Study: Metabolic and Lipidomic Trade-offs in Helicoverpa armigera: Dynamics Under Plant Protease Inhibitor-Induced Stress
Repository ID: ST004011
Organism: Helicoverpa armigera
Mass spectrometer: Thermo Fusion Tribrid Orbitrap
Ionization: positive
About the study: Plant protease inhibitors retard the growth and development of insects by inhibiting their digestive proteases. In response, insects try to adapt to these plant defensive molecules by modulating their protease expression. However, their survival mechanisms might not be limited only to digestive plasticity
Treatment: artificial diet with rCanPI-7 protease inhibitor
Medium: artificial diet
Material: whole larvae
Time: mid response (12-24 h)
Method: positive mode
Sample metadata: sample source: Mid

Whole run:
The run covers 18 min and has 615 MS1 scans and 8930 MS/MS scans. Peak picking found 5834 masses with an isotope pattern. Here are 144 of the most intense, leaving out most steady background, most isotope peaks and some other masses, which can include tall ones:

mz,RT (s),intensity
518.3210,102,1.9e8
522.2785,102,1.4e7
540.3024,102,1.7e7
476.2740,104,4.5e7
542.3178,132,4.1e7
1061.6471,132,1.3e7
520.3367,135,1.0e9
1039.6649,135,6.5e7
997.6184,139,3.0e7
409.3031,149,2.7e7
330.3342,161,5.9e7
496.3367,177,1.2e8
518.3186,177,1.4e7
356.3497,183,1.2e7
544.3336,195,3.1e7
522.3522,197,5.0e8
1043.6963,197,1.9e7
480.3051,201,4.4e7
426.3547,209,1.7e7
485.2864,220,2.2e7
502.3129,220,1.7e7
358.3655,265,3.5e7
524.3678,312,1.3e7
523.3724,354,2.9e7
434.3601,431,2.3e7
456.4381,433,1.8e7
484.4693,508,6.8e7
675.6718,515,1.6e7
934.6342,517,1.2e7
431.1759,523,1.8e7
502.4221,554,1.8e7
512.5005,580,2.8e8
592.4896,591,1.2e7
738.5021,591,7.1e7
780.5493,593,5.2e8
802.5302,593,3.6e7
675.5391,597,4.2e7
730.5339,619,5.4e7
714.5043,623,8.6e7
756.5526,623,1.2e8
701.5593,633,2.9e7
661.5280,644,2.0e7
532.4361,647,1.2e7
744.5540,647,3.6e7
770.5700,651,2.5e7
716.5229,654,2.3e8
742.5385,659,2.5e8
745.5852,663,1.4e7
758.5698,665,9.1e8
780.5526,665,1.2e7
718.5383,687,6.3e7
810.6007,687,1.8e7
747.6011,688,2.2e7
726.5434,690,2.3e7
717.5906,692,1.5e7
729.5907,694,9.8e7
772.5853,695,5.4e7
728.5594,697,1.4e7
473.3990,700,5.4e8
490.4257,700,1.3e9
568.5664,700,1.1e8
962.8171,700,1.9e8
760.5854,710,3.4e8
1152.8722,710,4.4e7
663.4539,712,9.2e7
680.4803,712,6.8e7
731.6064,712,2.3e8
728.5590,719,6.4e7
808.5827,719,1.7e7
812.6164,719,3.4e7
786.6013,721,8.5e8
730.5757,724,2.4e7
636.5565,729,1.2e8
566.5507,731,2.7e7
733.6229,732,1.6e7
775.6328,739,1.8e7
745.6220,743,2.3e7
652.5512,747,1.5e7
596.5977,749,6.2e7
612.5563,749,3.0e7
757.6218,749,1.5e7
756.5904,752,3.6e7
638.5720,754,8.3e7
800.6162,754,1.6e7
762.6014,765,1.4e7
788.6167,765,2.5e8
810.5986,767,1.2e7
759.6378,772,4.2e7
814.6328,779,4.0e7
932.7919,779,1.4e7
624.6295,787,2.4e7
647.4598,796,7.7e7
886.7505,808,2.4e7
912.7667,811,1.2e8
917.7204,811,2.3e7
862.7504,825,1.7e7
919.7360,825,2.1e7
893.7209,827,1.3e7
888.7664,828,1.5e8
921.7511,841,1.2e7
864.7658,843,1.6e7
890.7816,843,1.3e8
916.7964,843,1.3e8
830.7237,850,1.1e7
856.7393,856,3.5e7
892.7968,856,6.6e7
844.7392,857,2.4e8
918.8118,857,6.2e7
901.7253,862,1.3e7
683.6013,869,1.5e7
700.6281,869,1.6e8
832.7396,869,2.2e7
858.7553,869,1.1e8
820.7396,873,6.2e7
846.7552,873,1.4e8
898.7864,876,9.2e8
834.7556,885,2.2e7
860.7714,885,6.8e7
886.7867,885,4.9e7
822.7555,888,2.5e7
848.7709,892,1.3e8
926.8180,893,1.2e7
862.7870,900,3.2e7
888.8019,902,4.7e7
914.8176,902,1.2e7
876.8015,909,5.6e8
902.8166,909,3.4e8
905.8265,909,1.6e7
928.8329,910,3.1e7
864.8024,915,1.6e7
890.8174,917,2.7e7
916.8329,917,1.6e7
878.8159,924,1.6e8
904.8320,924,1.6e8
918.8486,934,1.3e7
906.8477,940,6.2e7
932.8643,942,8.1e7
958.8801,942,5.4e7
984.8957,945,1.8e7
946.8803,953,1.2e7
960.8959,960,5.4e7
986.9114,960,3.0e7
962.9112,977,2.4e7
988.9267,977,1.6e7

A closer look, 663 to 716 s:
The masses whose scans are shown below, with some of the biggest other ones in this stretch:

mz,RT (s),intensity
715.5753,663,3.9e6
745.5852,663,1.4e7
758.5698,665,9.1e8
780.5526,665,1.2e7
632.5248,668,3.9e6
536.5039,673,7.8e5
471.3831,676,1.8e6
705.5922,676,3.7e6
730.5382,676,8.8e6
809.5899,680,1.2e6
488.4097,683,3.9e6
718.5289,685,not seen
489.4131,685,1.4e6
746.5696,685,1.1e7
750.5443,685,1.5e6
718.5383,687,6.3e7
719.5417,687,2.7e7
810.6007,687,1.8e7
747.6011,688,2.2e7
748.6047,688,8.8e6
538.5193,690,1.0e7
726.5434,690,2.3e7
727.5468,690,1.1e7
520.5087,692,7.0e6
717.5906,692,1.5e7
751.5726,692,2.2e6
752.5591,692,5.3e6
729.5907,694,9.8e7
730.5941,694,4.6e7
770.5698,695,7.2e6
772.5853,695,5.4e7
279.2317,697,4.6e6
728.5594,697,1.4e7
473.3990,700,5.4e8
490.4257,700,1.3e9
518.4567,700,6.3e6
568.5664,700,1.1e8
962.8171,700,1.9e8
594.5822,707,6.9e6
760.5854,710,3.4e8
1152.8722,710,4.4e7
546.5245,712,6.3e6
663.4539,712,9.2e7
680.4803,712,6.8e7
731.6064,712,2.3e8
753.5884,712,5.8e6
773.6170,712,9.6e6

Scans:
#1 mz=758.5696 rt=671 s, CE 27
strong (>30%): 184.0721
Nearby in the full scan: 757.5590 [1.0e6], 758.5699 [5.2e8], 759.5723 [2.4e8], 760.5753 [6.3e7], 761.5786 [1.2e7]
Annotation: Lipid PC 34:2 (C42H80NO8P, [M+H]+); chains and positions are not fixed.
Annotated peaks: 184.0721 C5H15NO4P+

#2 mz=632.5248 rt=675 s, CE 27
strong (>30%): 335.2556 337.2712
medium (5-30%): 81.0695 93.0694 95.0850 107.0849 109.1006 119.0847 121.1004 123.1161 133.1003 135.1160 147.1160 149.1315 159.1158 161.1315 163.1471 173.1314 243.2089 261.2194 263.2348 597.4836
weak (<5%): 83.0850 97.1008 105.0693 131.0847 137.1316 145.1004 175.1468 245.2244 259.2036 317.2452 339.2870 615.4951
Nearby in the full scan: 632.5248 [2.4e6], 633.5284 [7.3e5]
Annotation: Level 3: DG 18:2_18:3 | C39H66O5 | [M+NH4]+.
Annotated peaks: 81.0695 C6H9+; 83.0850 C6H11+; 93.0694 C7H9+; 95.0850 C7H11+; 97.1008 C7H13+; 107.0849 C8H11+; 109.1006 C8H13+; 119.0847 C9H11+; 121.1004 C9H13+; 123.1161 C9H15+; 133.1003 C10H13+; 135.1160 C10H15+; 147.1160 C11H15+; 149.1315 C11H17+; 159.1158 C12H15+; 161.1315 C12H17+; 163.1471 C12H19+; 173.1314 C13H17+; 175.1468 C13H19+; 243.2089 C18H27+; 261.2194 C18H29O+; 263.2348 C18H31O+; 317.2452 C21H33O2+; 335.2556 C21H35O3+; 337.2712 C21H37O3+; 597.4836 C39H65O4+ (loss of H2O + NH3)

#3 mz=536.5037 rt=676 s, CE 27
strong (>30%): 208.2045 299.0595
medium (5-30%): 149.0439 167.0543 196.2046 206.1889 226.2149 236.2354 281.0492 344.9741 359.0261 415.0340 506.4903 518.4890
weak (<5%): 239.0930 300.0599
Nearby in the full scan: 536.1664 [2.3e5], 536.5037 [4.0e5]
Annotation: Likely the lipid Cer 34:2;O2 (C34H65NO3, [M+H]+).
Annotated peaks: 196.2046 C13H26N+; 206.1889 C14H24N+; 208.2045 C14H26N+; 226.2149 C14H28NO+; 236.2354 C16H30N+; 506.4903 C33H64NO2+ (loss of CH2O); 518.4890 C34H64NO2+ (loss of H2O)

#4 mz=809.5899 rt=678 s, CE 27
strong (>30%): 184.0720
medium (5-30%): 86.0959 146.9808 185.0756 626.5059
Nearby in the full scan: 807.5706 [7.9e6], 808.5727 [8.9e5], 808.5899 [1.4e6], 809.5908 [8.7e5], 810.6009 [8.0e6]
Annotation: Best ion formula, uncertain: C46H83NO8P+. What was isolated is the M+1 isotope of that ion.

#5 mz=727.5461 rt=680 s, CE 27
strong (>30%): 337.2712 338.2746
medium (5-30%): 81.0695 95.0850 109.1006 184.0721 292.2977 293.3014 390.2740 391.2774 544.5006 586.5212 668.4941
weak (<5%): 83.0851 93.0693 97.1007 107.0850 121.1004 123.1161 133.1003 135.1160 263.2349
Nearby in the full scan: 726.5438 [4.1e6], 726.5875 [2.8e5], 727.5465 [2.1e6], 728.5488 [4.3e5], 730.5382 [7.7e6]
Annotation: Best ion formula, uncertain: C41H77NO7P+. Likely class: Glycerophospholipids. What was isolated is the M+1 isotope of that ion.

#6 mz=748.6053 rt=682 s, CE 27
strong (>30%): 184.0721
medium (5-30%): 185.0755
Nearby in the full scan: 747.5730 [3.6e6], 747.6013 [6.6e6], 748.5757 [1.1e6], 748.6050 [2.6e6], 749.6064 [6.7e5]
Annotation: Likely the lipid SM 36:1;O3 (C41H83N2O7P, [M+H]+). What was isolated is the M+1 isotope of that ion.

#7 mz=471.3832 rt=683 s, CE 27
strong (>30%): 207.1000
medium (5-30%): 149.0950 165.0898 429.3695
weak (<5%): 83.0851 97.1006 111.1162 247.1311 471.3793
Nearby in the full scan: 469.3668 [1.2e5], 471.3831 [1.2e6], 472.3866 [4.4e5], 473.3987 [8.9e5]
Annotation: C31H51O3+; most likely C31H50O3 as [M+H]+. No structure assigned. Likely class: Prenol lipids.
Annotated peaks: 83.0851 C6H11+; 97.1006 C7H13+; 111.1162 C8H15+; 149.0950 C10H13O+; 165.0898 C10H13O2+; 207.1000 C12H15O3+; 429.3695 C29H49O2+ (loss of C2H2O); 471.3793 precursor
Candidates for C31H50O3 [M+H]+, with the chance of each: CCCCCCCCCCCCCC=CCC1(C)CCc2c(C)c(OC(C)=O)c(C)c(C)c2O1: 0.10; CC(=O)Oc1c(C)c(C)c2c(c1C)CCC(C)(C=CCC(C)CCCC(C)CCCC(C)C)O2 (in silico): 0.08; something else: 0.82

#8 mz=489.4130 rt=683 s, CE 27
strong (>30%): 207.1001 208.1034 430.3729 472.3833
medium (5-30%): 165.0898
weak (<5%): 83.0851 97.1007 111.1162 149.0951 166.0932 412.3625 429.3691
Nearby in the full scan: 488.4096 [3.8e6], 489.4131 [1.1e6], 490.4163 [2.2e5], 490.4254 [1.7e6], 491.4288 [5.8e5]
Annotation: Composition C31H54NO3+; not identified further. What was isolated is the M+1 isotope of that ion.

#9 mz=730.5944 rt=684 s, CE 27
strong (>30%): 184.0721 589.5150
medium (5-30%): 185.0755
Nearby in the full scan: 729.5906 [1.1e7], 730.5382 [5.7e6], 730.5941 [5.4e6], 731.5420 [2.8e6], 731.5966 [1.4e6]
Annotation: Lipid SM 36:2;O2 (C41H81N2O6P, [M+H]+); chains and positions are not fixed. What was isolated is the M+1 isotope of that ion. The spectrum may be mixed.

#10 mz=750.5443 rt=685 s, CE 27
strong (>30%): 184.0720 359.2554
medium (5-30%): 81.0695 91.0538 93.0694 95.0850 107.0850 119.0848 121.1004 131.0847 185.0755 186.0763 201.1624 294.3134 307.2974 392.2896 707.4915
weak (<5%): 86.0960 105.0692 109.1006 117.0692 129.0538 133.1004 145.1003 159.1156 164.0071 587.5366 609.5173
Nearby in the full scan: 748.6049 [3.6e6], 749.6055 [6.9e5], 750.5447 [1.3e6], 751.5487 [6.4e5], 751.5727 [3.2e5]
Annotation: Best ion formula, uncertain: C43H77NO7P+. Likely class: Glycerophospholipids.
Annotated peaks: 81.0695 C6H9+; 91.0538 C7H7+; 93.0694 C7H9+; 95.0850 C7H11+; 105.0692 C8H9+; 107.0850 C8H11+; 109.1006 C8H13+; 119.0848 C9H11+; 121.1004 C9H13+; 129.0538 C6H9O3+; 131.0847 C10H11+; 145.1003 C11H13+; 159.1156 C12H15+; 184.0720 C5H15NO4P+; 201.1624 C15H21+; 294.3134 C20H40N+; 307.2974 C21H39O+; 359.2554 C23H35O3+; 707.4915 C41H72O7P+ (loss of C2H5N)

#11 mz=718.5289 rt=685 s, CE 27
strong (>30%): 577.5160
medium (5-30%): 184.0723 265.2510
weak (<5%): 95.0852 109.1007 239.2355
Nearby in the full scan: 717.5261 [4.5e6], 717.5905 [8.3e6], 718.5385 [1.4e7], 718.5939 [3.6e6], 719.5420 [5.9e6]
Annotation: Best ion formula, uncertain: C39H75NO8P+. Likely class: Glycerophospholipids. What was isolated is the M+2 isotope of that ion.

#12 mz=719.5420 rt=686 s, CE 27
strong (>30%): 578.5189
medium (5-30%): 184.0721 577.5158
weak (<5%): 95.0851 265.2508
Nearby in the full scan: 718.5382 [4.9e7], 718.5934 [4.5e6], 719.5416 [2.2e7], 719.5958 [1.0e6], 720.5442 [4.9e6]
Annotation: Composition C39H77NO8P+; not identified further. Likely class: Glycerophospholipids. What was isolated is the M+1 isotope of that ion.

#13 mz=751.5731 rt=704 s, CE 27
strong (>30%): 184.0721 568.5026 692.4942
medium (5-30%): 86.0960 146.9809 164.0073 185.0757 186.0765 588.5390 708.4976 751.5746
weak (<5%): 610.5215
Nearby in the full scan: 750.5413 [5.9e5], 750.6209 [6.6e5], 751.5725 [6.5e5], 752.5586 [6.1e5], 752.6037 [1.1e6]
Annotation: Lipid SM 36:2;O2 (C41H81N2O6P, [M+Na]+); chains and positions are not fixed.
Annotated peaks: 86.0960 C5H12N+; 146.9809 C2H5NaO4P+; 164.0073 C2H8NNaO4P+; 692.4942 C38H72NNaO6P+ (loss of C3H9N); 751.5746 precursor

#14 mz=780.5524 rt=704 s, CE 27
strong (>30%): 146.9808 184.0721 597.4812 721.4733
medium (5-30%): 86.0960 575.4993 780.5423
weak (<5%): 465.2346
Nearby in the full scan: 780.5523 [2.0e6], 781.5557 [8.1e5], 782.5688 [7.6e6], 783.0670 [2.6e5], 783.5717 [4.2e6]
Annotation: This mass peaks at the same time as that of scan 1, and together they fit one molecule, C42H80NO8P, as [M+H]+ there and [M+Na]+ here. So this ion is probably C42H80NNaO8P+.
Annotated peaks: 86.0960 C5H12N+; 146.9808 C2H5NaO4P+; 721.4733 C39H71NaO8P+ (loss of C3H9N); 780.5423 precursor

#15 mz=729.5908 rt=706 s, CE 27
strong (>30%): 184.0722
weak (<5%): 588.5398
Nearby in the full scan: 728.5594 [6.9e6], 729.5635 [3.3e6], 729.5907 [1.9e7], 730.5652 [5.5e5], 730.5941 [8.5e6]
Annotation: Comes out with scan 13, and together they fit one molecule, C41H81N2O6P, as [M+Na]+ there and [M+H]+ here. Lipid SM 36:2;O2 (C41H81N2O6P, [M+H]+); chains and positions are not fixed.
Annotated peaks: 184.0722 C5H15NO4P+

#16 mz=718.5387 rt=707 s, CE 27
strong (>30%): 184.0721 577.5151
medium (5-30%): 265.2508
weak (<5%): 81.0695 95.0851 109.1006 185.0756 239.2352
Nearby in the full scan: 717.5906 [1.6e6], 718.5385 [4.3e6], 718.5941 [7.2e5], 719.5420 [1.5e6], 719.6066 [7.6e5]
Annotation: Composition C39H77NO8P+; not identified further. Likely class: Glycerophospholipids.
Annotated peaks: 95.0851 C7H11+; 184.0721 C5H15NO4P+; 265.2508 C18H33O+; 577.5151 C37H69O4+

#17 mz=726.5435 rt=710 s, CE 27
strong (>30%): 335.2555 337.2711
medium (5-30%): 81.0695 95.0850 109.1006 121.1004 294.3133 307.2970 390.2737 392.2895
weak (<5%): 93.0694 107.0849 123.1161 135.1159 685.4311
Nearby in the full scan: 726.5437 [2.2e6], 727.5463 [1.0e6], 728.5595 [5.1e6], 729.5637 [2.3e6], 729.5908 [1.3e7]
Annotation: Composition C41H77NO7P+; not identified further. Likely class: Glycerophospholipids.
Annotated peaks: 81.0695 C6H9+; 93.0694 C7H9+; 95.0850 C7H11+; 107.0849 C8H11+; 109.1006 C8H13+; 121.1004 C9H13+; 135.1159 C10H15+; 294.3133 C20H40N+; 307.2970 C21H39O+; 335.2555 C21H35O3+; 337.2711 C21H37O3+

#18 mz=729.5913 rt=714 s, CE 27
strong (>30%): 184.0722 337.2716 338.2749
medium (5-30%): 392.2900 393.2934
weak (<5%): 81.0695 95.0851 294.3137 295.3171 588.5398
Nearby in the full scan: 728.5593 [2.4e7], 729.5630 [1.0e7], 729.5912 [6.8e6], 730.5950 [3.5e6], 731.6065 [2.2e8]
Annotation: Comes out with scan 13, and the two masses fit one molecule, C41H81N2O6P, as [M+Na]+ there and [M+H]+ here. Lipid SM 36:2;O2 (C41H81N2O6P, [M+H]+); chains and positions are not fixed.
Annotated peaks: 184.0722 C5H15NO4P+; 337.2716 C21H37O3+

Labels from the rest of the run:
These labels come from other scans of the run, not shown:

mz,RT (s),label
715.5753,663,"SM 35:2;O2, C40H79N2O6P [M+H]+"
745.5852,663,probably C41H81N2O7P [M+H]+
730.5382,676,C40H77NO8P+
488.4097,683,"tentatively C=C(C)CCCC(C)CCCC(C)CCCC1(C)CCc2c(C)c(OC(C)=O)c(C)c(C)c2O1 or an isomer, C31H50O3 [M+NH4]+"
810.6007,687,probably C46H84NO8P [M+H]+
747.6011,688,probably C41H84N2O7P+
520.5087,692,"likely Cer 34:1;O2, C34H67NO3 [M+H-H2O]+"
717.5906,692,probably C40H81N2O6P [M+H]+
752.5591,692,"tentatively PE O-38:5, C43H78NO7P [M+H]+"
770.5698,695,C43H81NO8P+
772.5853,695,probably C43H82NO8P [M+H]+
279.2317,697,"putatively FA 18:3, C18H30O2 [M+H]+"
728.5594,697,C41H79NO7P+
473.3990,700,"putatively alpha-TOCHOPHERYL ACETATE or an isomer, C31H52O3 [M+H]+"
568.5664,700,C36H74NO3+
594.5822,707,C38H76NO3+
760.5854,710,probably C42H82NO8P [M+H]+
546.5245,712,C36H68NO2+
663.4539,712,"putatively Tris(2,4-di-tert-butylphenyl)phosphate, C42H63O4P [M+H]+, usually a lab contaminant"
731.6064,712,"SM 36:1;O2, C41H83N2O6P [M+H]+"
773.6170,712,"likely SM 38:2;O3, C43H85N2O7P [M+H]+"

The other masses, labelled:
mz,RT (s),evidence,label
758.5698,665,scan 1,"PC 34:2, C42H80NO8P [M+H]+"
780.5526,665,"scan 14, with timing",probably [M+Na]+ of the molecule that gives 758.5698 (PC 34:2)
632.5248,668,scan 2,"DG 18:2_18:3, C39H66O5 [M+NH4]+"
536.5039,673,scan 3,"likely Cer 34:2;O2, C34H65NO3 [M+H]+"
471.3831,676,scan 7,probably C31H50O3 [M+H]+
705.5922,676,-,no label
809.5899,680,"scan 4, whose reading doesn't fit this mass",no label
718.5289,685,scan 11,"perhaps an isotope peak of C39H75NO8P+ (not in the survey scan, so doubtful)"
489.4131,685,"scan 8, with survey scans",probably an isotope peak of 488.4097
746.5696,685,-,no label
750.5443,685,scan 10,tentatively C43H77NO7P+
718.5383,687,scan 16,C39H77NO8P+
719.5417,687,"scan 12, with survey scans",probably an isotope peak of 718.5383
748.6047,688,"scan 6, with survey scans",probably an isotope peak of 747.6011
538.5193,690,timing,probably [M+H]+ of the molecule that gives 520.5087 (likely Cer 34:1;O2)
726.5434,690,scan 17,C41H77NO7P+
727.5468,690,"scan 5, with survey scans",probably an isotope peak of 726.5434
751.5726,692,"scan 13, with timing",probably [M+Na]+ of the molecule that gives 729.5907 (SM 36:2;O2)
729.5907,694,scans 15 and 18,"SM 36:2;O2, C41H81N2O6P [M+H]+"
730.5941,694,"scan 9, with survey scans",probably an isotope peak of 729.5907
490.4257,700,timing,probably [M+NH4]+ of the molecule that gives 473.3990 (putatively alpha-TOCHOPHERYL ACETATE or an isomer)
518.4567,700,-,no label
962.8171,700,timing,probably [2M+NH4]+ of the molecule that gives 473.3990 (putatively alpha-TOCHOPHERYL ACETATE or an isomer)
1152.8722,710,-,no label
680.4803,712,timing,"probably [M+NH4]+ of the molecule that gives 663.4539 (putatively Tris(2,4-di-tert-butylphenyl)phosphate), usually a lab contaminant"
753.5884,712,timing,probably [M+Na]+ of the molecule that gives 731.6064 (SM 36:1;O2)

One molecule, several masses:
- At 665 s, 2 masses probably come from one molecule, PC 34:2 (C42H80NO8P): 758.5698 [M+H]+ and 780.5526 [M+Na]+.
- At 692 s, 2 masses probably come from one molecule, likely Cer 34:1;O2 (C34H67NO3): 520.5087 [M+H-H2O]+ and 538.5193 [M+H]+.
- At 694 s, 2 masses probably come from one molecule, SM 36:2;O2 (C41H81N2O6P): 729.5907 [M+H]+ and 751.5726 [M+Na]+.
- At 700 s, 3 masses probably come from one molecule, putatively alpha-TOCHOPHERYL ACETATE or an isomer (C31H52O3): 473.3990 [M+H]+, 490.4257 [M+NH4]+ and 962.8171 [2M+NH4]+.
- At 712 s, 2 masses probably come from one molecule, SM 36:1;O2 (C41H83N2O6P): 731.6064 [M+H]+ and 753.5884 [M+Na]+.
- At 712 s, 2 masses probably come from one molecule, putatively Tris(2,4-di-tert-butylphenyl)phosphate (C42H63O4P), usually a lab contaminant: 663.4539 [M+H]+ and 680.4803 [M+NH4]+.